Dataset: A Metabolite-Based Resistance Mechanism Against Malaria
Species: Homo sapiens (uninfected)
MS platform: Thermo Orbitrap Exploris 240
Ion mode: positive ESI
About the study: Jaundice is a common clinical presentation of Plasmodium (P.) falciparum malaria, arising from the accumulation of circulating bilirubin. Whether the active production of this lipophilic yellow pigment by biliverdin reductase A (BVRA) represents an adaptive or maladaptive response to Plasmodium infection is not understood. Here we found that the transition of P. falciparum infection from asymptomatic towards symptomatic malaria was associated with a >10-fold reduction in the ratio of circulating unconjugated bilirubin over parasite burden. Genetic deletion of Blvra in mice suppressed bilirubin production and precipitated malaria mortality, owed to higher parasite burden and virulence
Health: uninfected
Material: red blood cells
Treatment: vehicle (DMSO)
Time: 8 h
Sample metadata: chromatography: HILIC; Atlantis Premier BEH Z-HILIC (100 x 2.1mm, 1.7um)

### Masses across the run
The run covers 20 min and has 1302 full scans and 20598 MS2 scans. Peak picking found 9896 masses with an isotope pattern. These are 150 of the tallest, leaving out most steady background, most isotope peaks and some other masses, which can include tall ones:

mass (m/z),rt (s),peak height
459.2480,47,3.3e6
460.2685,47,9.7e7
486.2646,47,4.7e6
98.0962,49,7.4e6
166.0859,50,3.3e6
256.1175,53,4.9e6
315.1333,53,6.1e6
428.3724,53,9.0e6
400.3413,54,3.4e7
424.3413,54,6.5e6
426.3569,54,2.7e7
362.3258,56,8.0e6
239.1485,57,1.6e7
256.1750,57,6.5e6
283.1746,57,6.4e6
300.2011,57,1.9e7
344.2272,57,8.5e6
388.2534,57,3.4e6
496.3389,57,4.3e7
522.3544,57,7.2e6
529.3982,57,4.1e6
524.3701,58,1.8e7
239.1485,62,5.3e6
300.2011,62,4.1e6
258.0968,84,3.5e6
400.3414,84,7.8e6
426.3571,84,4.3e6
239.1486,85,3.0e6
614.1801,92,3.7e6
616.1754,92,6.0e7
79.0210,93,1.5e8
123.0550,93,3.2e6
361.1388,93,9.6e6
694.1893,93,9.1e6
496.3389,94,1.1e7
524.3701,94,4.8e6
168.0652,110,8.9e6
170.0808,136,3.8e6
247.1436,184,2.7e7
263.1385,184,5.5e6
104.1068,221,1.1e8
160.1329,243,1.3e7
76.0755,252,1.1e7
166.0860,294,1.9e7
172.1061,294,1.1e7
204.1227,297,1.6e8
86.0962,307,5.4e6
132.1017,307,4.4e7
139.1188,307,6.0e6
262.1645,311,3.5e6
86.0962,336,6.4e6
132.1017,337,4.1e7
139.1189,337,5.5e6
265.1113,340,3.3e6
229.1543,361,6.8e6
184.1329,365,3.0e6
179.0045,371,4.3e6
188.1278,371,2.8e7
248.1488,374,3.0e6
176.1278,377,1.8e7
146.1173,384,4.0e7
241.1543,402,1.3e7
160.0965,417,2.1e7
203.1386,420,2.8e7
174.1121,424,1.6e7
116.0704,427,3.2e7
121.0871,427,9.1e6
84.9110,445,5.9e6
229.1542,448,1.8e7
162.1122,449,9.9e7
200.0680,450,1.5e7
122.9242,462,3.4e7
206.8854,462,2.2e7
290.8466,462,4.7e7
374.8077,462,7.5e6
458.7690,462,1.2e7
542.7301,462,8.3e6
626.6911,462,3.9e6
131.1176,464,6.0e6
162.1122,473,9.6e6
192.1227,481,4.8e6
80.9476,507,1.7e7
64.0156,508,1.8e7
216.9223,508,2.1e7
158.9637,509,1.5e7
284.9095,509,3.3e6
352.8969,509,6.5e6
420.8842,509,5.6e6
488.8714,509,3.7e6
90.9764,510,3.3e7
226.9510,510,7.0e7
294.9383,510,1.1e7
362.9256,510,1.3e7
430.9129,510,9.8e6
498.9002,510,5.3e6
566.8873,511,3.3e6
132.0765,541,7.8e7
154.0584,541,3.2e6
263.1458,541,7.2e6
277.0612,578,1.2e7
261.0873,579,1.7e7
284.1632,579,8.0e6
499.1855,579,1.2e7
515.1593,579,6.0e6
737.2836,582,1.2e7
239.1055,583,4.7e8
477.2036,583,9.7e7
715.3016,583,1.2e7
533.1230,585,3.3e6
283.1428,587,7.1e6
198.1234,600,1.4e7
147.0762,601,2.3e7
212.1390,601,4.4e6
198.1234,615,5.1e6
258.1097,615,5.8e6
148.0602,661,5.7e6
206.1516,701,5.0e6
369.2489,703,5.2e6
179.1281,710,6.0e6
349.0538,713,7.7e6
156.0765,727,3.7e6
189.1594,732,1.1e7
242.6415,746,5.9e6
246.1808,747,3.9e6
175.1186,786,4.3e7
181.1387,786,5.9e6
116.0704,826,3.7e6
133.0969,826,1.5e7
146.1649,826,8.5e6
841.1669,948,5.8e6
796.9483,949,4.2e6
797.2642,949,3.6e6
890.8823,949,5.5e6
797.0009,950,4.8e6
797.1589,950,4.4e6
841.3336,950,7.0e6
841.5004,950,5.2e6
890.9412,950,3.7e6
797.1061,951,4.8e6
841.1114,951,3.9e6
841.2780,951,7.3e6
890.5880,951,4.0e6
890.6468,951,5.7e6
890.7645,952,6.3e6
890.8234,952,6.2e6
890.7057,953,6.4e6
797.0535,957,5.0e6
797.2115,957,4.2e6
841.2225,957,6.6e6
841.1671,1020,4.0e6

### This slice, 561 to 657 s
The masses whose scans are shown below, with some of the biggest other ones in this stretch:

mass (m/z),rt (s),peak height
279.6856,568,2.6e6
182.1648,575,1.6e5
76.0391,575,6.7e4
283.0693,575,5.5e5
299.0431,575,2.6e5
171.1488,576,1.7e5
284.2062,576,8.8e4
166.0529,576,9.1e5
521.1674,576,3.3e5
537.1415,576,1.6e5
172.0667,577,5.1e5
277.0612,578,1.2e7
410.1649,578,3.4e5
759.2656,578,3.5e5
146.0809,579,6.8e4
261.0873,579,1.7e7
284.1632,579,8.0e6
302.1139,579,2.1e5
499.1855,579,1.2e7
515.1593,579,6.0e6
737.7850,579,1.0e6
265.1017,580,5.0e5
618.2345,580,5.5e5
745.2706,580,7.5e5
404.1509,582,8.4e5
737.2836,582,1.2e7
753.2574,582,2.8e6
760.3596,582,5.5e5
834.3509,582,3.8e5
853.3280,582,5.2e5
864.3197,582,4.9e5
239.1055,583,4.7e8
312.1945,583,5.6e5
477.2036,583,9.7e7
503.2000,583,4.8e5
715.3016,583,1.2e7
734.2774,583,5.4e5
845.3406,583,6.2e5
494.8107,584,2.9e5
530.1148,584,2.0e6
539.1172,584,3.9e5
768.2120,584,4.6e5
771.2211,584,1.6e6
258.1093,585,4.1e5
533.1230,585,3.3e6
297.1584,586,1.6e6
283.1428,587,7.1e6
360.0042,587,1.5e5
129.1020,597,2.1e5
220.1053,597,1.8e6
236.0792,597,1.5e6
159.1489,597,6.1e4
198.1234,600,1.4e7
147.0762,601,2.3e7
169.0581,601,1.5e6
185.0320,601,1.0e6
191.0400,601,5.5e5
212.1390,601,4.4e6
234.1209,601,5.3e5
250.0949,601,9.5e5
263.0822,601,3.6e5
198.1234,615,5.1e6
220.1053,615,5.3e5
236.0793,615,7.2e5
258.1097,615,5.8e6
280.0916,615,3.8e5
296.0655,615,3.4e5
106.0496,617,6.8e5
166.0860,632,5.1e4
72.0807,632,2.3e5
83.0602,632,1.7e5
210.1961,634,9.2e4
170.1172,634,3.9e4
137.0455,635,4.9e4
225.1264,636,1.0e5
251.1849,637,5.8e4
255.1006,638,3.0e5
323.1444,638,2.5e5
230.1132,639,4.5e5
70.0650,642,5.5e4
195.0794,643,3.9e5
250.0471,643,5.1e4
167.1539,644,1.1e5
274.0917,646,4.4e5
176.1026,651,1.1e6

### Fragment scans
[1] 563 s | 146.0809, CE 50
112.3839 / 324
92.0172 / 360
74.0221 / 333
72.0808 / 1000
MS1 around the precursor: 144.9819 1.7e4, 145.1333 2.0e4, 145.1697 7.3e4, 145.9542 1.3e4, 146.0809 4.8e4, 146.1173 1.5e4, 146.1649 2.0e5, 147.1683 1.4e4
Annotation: Composition C6H12NO3+; not identified further. Some main peaks are unassigned, so the spectrum may be mixed. The spectrum may be mixed.

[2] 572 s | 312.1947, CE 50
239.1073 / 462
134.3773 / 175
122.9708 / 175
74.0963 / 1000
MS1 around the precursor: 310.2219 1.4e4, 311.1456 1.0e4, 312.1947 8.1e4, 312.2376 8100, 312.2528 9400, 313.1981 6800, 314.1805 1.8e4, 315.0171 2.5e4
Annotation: Ion formula probably C20H26NO2+. A better scan would help confirm this. Estimated probability 0.88.
Structure candidates for C20H25NO2 [M+H]+, most likely first: 12% 4-(diethylamino)-2,2-diphenylbutanoic acid, CCN(CC)CCC(C(=O)O)(c1ccccc1)c1ccccc1; 88% not listed
Peaks: 239.1073 C16H15O2+; 74.0963 C4H12N+

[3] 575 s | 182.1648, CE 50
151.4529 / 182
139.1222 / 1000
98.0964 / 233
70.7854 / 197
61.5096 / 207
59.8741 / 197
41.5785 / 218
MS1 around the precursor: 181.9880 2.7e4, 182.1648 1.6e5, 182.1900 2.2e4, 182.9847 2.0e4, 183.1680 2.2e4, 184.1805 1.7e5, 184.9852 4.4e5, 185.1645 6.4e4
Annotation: Composition C10H20N3+; not identified further. Estimated probability 0.99.
Peaks: 139.1222 C8H15N2+; 98.0964 C6H12N+

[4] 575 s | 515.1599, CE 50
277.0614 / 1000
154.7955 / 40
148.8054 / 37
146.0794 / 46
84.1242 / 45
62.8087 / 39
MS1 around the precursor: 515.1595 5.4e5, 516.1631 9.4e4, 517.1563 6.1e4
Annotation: Composition C16H36KN4O8S2+; not identified further. Another ion of the same compound would help confirm this. Estimated probability 0.98.

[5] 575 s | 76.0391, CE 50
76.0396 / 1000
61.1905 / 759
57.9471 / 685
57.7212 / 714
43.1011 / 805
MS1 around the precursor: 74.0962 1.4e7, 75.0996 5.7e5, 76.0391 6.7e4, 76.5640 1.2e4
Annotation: Ion formula probably C2H6NO2+. A better scan would help confirm this. Some main peaks are unassigned, so the spectrum may be mixed.

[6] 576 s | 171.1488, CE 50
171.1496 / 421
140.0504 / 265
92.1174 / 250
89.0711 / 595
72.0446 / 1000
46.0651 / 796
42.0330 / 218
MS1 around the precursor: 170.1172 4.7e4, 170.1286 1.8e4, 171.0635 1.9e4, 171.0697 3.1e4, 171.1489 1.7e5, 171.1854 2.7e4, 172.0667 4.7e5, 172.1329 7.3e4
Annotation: Likely 3-Cyclohexyl-1,1-dimethylurea, CN(C)C(=O)NC1CCCCC1 (C9H18N2O, [M+H]+). Estimated probability 0.87. Class: Organic carbonic acids and derivatives.
Structure candidates for C9H18N2O [M+H]+, most likely first: 87% 3-Cyclohexyl-1,1-dimethylurea, CN(C)C(=O)NC1CCCCC1; 13% not listed
Peaks: 171.1496 precursor; 89.0711 C3H9N2O+; 72.0446 C3H6NO+; 46.0651 C2H8N+; 42.0330 C2H4N+

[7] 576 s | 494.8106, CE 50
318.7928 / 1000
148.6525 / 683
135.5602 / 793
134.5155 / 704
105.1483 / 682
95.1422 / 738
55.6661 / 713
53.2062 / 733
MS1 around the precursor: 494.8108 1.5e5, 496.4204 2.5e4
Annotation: Reads as inorganic or metal-containing ion. A better scan would help confirm this. Estimated probability 0.78.

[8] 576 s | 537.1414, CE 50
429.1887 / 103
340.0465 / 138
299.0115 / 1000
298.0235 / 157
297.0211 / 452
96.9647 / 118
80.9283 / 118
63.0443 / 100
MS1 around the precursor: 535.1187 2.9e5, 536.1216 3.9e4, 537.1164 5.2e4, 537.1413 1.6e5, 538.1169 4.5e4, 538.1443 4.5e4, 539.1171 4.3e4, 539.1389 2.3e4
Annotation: Ion formula probably C16H35KN4NaO8S2+. Another ion of the same compound would help confirm this. Estimated probability 0.85.
Peaks: 340.0465 C9H19KNO8S+; 63.0443 C2H7O2+

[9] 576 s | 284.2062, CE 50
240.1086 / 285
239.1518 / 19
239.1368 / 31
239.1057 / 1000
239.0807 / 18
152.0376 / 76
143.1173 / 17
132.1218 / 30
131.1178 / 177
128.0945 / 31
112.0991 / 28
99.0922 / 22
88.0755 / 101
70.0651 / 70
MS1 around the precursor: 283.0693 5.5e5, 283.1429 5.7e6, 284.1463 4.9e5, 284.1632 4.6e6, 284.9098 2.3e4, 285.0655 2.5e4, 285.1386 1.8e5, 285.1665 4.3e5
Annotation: Low-mass fragments fit 131.1178 C6H15N2O+, 70.0651 C4H8N+. The spectrum may be mixed.

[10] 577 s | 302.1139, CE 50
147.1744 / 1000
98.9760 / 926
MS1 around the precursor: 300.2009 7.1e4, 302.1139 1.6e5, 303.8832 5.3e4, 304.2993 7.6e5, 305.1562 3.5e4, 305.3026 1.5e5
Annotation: Composition C10H21N3NaO4S+; not identified further. Another ion of the same compound would help confirm this. Some main peaks are unassigned, so the spectrum may be mixed.

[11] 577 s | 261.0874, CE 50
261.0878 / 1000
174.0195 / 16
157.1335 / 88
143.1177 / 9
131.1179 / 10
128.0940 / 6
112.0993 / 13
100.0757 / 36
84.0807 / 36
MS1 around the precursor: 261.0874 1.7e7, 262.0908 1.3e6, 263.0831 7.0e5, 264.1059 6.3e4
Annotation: [M+Na]+ of C8H18N2O4S: 4-(2-Hydroxyethyl)-1-piperazineethanesulfonic acid, O=S(=O)(O)CCN1CCN(CCO)CC1. Estimated probability 0.98. Class: Diazinanes.
Structure candidates for C8H18N2O4S [M+Na]+, most likely first: 98% 4-(2-Hydroxyethyl)-1-piperazineethanesulfonic acid, O=S(=O)(O)CCN1CCN(CCO)CC1; 2% not listed
Peaks: 261.0878 precursor; 174.0195 C4H9NNaO3S+; 157.1335 C8H17N2O+; 143.1177 C7H15N2O+; 131.1179 C6H15N2O+; 100.0757 C5H10NO+; 84.0807 C5H10N+

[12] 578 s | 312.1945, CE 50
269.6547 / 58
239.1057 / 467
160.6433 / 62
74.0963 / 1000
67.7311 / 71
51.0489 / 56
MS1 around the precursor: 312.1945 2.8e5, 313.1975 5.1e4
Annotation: Ion formula probably C20H26NO2+. A better scan would help confirm this. Estimated probability 0.88.
Structure candidates for C20H25NO2 [M+H]+, most likely first: 12% 4-(diethylamino)-2,2-diphenylbutanoic acid, CCN(CC)CCC(C(=O)O)(c1ccccc1)c1ccccc1; 88% not listed
Peaks: 239.1057 C16H15O2+; 74.0963 C4H12N+

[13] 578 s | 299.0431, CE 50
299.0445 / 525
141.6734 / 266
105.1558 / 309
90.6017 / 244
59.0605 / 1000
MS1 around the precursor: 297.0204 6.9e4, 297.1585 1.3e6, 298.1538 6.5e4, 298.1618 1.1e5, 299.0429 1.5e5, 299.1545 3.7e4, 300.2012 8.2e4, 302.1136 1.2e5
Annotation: Composition C8H17KN2NaO4S+; not identified further. Another ion of the same compound would help confirm this. Estimated probability 0.96.
Peaks: 299.0445 precursor; 59.0605 C2H7N2+

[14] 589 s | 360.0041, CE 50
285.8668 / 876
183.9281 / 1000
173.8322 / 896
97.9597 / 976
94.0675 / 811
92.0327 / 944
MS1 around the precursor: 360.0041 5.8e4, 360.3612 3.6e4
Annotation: Reads as inorganic or metal-containing ion. Estimated probability 0.65.

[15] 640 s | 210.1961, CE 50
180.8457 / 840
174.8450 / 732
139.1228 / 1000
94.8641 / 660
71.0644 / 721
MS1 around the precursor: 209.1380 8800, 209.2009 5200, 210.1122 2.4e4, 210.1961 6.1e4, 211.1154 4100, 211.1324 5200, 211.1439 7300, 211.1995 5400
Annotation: Ion formula probably C12H24N3+. A better scan would help confirm this. Some main peaks are unassigned, so the spectrum may be mixed.

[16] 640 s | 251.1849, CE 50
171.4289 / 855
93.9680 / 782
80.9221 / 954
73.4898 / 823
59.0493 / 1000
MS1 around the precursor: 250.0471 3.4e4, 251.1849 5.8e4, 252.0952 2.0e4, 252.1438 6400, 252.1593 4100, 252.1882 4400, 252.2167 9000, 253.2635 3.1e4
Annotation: Ion formula probably C12H27O5+. Some main peaks are unassigned, so the spectrum may be mixed.

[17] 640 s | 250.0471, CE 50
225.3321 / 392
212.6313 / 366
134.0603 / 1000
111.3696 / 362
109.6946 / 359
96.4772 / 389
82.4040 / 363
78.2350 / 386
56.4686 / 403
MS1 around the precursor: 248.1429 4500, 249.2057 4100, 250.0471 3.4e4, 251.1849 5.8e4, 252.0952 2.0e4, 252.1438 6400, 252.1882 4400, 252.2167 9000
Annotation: Composition C8H13NO6P+; not identified further. A better scan would help confirm this. Some main peaks are unassigned, so the spectrum may be mixed.

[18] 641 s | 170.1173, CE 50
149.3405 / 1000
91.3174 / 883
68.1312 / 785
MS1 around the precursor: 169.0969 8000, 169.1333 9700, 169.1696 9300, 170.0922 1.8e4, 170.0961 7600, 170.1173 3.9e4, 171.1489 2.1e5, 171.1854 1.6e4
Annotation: Composition C9H16NO2+; not identified further. A better scan would help confirm this. Some main peaks are unassigned, so the spectrum may be mixed.

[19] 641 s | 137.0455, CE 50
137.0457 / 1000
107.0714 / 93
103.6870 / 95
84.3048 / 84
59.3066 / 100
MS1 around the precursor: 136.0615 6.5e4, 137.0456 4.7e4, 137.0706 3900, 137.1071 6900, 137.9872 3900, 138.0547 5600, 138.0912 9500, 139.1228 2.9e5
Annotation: Composition C5H5N4O+; not identified further. A better scan would help confirm this.

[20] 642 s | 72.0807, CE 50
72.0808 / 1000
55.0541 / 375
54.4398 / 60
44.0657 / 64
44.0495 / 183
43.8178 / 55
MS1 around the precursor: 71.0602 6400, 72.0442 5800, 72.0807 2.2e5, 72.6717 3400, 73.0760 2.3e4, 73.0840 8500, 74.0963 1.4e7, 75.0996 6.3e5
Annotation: C4H10N+; most likely C4H9N as [M+H]+. No structure assigned. Estimated probability 0.89.
Structure candidates for C4H9N [M+H]+, most likely first: 18% Pyrrolidine, C1CCNC1; 82% not listed
Peaks: 72.0808 precursor; 55.0541 C4H7+; 44.0495 C2H6N+

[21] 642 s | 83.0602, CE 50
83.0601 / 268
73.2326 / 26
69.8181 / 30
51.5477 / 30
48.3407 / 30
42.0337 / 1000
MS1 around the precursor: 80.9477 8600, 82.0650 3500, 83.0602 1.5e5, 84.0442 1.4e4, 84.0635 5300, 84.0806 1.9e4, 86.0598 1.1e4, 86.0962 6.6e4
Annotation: Composition C4H7N2+; not identified further. A better scan would help confirm this. Estimated probability 0.97.
Peaks: 83.0601 precursor; 42.0337 C2H4N+

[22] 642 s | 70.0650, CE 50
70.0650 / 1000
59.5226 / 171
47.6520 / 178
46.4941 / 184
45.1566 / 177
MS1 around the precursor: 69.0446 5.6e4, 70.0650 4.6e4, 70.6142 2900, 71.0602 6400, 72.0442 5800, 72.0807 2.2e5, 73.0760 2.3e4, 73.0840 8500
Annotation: Ion formula probably C4H8N+. A better scan would help confirm this.

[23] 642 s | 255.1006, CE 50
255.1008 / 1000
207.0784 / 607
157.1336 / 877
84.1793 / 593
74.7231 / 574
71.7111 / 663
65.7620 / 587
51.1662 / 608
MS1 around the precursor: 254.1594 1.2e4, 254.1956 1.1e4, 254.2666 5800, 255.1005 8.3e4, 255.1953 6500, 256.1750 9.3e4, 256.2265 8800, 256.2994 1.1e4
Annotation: Ion formula probably C8H19N2O5S+. A better scan would help confirm this. Some main peaks are unassigned, so the spectrum may be mixed.

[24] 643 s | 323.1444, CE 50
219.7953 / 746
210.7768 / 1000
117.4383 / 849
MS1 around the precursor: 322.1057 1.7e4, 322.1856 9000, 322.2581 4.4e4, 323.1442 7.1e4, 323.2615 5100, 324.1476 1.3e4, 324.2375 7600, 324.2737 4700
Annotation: Ion formula probably C12H23N2O8+. A better scan would help confirm this. Some main peaks are unassigned, so the spectrum may be mixed.

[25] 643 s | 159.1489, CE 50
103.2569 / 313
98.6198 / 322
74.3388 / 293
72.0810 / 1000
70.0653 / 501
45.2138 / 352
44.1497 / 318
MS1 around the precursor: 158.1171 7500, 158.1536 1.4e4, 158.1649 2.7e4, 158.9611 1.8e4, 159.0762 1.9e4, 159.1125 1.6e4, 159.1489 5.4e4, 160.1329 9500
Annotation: C8H19N2O+; most likely C8H18N2O as [M+H]+. No structure assigned. Some main peaks are unassigned, so the spectrum may be mixed. The spectrum may be mixed.

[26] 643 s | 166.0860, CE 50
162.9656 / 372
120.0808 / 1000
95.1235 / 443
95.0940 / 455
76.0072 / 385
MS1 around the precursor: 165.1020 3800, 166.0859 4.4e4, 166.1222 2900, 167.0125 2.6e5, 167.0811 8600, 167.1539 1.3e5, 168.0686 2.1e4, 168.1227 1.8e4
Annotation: C9H12NO2+; most likely C9H11NO2 as [M+H]+. No structure assigned. Some main peaks are unassigned, so the spectrum may be mixed.

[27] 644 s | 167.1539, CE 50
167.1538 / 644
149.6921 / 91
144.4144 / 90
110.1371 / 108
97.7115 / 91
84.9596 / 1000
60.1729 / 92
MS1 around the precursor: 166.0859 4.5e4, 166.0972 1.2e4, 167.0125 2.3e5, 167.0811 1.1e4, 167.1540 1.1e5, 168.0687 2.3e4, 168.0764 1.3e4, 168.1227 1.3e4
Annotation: Reads as inorganic or metal-containing ion. A better scan would help confirm this. Estimated probability 0.78. The spectrum may be mixed.

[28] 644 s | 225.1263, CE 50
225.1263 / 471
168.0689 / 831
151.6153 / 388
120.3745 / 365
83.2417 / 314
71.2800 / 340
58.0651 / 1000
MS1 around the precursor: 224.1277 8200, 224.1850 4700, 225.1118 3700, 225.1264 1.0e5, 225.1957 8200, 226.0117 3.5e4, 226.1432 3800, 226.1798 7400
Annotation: Composition C8H21N2O3S+; not identified further. Estimated probability 0.99.
Peaks: 225.1263 precursor; 168.0689 C5H14NO3S+; 58.0651 C3H8N+

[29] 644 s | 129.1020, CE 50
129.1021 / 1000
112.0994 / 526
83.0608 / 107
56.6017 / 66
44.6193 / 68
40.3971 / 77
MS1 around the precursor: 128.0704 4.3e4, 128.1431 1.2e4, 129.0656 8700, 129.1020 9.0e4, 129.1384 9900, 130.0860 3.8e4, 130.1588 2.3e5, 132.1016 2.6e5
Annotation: Composition C6H13N2O+; not identified further. May be an in-source fragment. Estimated probability 1.00.
Peaks: 129.1021 precursor; 83.0608 C4H7N2+

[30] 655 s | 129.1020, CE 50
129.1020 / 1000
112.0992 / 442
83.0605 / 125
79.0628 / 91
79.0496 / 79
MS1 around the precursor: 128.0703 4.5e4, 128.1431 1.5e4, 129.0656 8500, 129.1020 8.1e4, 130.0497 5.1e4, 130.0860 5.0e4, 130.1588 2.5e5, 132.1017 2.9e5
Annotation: C6H13N2O+; most likely C6H12N2O as [M+H]+. No structure assigned. Estimated probability 0.72.
Peaks: 129.1020 precursor; 83.0605 C4H7N2+

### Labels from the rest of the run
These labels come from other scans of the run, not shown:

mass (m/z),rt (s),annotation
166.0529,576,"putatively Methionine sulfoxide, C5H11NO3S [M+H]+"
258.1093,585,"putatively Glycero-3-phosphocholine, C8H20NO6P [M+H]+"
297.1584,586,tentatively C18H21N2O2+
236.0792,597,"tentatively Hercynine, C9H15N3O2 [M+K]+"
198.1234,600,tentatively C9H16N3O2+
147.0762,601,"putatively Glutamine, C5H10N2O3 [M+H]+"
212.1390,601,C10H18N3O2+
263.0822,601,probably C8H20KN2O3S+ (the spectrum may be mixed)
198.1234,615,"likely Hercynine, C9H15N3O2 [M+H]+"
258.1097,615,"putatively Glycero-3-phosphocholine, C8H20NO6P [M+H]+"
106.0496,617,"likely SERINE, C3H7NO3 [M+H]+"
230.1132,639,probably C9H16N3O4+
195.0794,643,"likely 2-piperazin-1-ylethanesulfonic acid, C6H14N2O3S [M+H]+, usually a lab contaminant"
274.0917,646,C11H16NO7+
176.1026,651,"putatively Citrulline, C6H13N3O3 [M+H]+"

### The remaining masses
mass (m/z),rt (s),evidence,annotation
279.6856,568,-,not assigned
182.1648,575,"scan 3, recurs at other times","C10H20N3+ (perhaps background, or a peak's tail)"
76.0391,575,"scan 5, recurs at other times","tentatively C2H6NO2+ (the spectrum may be mixed) (perhaps background, or a peak's tail)"
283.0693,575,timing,"probably [M+2Na-H]+ of the molecule that gives 261.0873 (C8H18N2O4S), usually a lab contaminant"
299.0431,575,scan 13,probably C8H17KN2NaO4S+
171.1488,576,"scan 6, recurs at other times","likely 3-Cyclohexyl-1,1-dimethylurea, C9H18N2O [M+H]+ (perhaps background, or a peak's tail)"
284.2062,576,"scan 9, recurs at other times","not assigned (perhaps background, or a peak's tail)"
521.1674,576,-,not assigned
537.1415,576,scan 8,tentatively C16H35KN4NaO8S2+
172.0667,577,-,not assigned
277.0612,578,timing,"probably [M+K]+ of the molecule that gives 261.0873 (C8H18N2O4S), usually a lab contaminant"
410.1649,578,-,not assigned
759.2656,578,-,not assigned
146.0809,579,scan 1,probably C6H12NO3+ (the spectrum may be mixed)
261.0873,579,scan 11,"4-(2-Hydroxyethyl)-1-piperazineethanesulfonic acid, C8H18N2O4S [M+Na]+, usually a lab contaminant"
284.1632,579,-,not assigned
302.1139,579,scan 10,probably C10H21N3NaO4S+ (the spectrum may be mixed)
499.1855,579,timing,"probably [2M+Na]+ of the molecule that gives 261.0873 (C8H18N2O4S), usually a lab contaminant"
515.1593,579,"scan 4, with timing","probably [2M+K]+ of the molecule that gives 261.0873 (C8H18N2O4S), usually a lab contaminant"
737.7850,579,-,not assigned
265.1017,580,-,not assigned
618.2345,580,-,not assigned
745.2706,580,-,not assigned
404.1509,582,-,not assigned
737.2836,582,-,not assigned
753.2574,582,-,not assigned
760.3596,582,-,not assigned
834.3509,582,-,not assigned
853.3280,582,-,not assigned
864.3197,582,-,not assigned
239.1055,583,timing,"probably [M+H]+ of the molecule that gives 261.0873 (C8H18N2O4S), usually a lab contaminant"
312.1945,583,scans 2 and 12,tentatively C20H26NO2+
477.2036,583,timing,"probably [2M+H]+ of the molecule that gives 261.0873 (C8H18N2O4S), usually a lab contaminant"
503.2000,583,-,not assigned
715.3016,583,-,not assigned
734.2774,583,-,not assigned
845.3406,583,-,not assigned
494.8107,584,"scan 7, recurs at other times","probably an inorganic or metal-containing ion (perhaps background, or a peak's tail)"
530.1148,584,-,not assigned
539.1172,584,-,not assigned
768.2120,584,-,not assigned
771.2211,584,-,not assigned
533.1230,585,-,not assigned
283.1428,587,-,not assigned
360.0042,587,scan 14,probably an inorganic or metal-containing ion
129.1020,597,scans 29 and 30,probably C6H12N2O [M+H]+
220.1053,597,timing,probably [M+Na]+ of the molecule that gives 236.0792 (tentatively Hercynine)
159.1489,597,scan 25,probably C8H18N2O [M+H]+ (the spectrum may be mixed)
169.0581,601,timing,probably [M+Na]+ of the molecule that gives 147.0762 (putatively Glutamine)
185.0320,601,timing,probably [M+K]+ of the molecule that gives 147.0762 (putatively Glutamine)
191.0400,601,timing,probably [M+2Na-H]+ of the molecule that gives 147.0762 (putatively Glutamine)
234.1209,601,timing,probably [M+Na]+ of the molecule that gives 212.1390 (C10H17N3O2)
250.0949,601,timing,probably [M+K]+ of the molecule that gives 212.1390 (C10H17N3O2)
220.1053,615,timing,probably [M+Na]+ of the molecule that gives 198.1234 (likely Hercynine)
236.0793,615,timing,probably [M+K]+ of the molecule that gives 198.1234 (likely Hercynine)
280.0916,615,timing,probably [M+Na]+ of the molecule that gives 258.1097 (putatively Glycero-3-phosphocholine)
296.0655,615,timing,probably [M+K]+ of the molecule that gives 258.1097 (putatively Glycero-3-phosphocholine)
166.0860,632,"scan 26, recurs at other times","probably C9H11NO2 [M+H]+ (the spectrum may be mixed) (perhaps background, or a peak's tail)"
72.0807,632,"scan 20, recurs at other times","probably C4H9N [M+H]+ (perhaps background, or a peak's tail)"
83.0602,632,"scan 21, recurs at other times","probably C4H7N2+ (perhaps background, or a peak's tail)"
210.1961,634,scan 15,tentatively C12H24N3+ (the spectrum may be mixed)
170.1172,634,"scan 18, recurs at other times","probably C9H16NO2+ (the spectrum may be mixed) (perhaps background, or a peak's tail)"
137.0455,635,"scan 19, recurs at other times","probably C5H5N4O+ (perhaps background, or a peak's tail)"
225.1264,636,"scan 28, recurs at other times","C8H21N2O3S+ (perhaps background, or a peak's tail)"
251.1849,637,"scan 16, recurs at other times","tentatively C12H27O5+ (the spectrum may be mixed) (perhaps background, or a peak's tail)"
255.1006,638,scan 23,tentatively C8H19N2O5S+ (the spectrum may be mixed)
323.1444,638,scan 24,tentatively C12H23N2O8+ (the spectrum may be mixed)
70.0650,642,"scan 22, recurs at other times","tentatively C4H8N+ (perhaps background, or a peak's tail)"
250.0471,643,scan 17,probably C8H13NO6P+ (the spectrum may be mixed)
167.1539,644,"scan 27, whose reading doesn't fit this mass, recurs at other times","not assigned (perhaps background, or a peak's tail)"

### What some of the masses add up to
- At 579 s, 7 masses probably come from one molecule, 4-(2-Hydroxyethyl)-1-piperazineethanesulfonic acid (C8H18N2O4S), usually a lab contaminant: 261.0873 [M+Na]+, 239.1055 [M+H]+, 277.0612 [M+K]+, 283.0693 [M+2Na-H]+, 477.2036 [2M+H]+, 499.1855 [2M+Na]+ and 515.1593 [2M+K]+.
- At 597 s, 2 masses probably come from one molecule, tentatively Hercynine (C9H15N3O2): 236.0792 [M+K]+ and 220.1053 [M+Na]+.
- At 601 s, 4 masses probably come from one molecule, putatively Glutamine (C5H10N2O3): 147.0762 [M+H]+, 169.0581 [M+Na]+, 185.0320 [M+K]+ and 191.0400 [M+2Na-H]+.
- At 601 s, 3 masses probably come from one molecule, C10H17N3O2: 212.1390 [M+H]+, 234.1209 [M+Na]+ and 250.0949 [M+K]+.
- At 615 s, 3 masses probably come from one molecule, putatively Glycero-3-phosphocholine (C8H20NO6P): 258.1097 [M+H]+, 280.0916 [M+Na]+ and 296.0655 [M+K]+.
- At 615 s, 3 masses probably come from one molecule, likely Hercynine (C9H15N3O2): 198.1234 [M+H]+, 220.1053 [M+Na]+ and 236.0793 [M+K]+.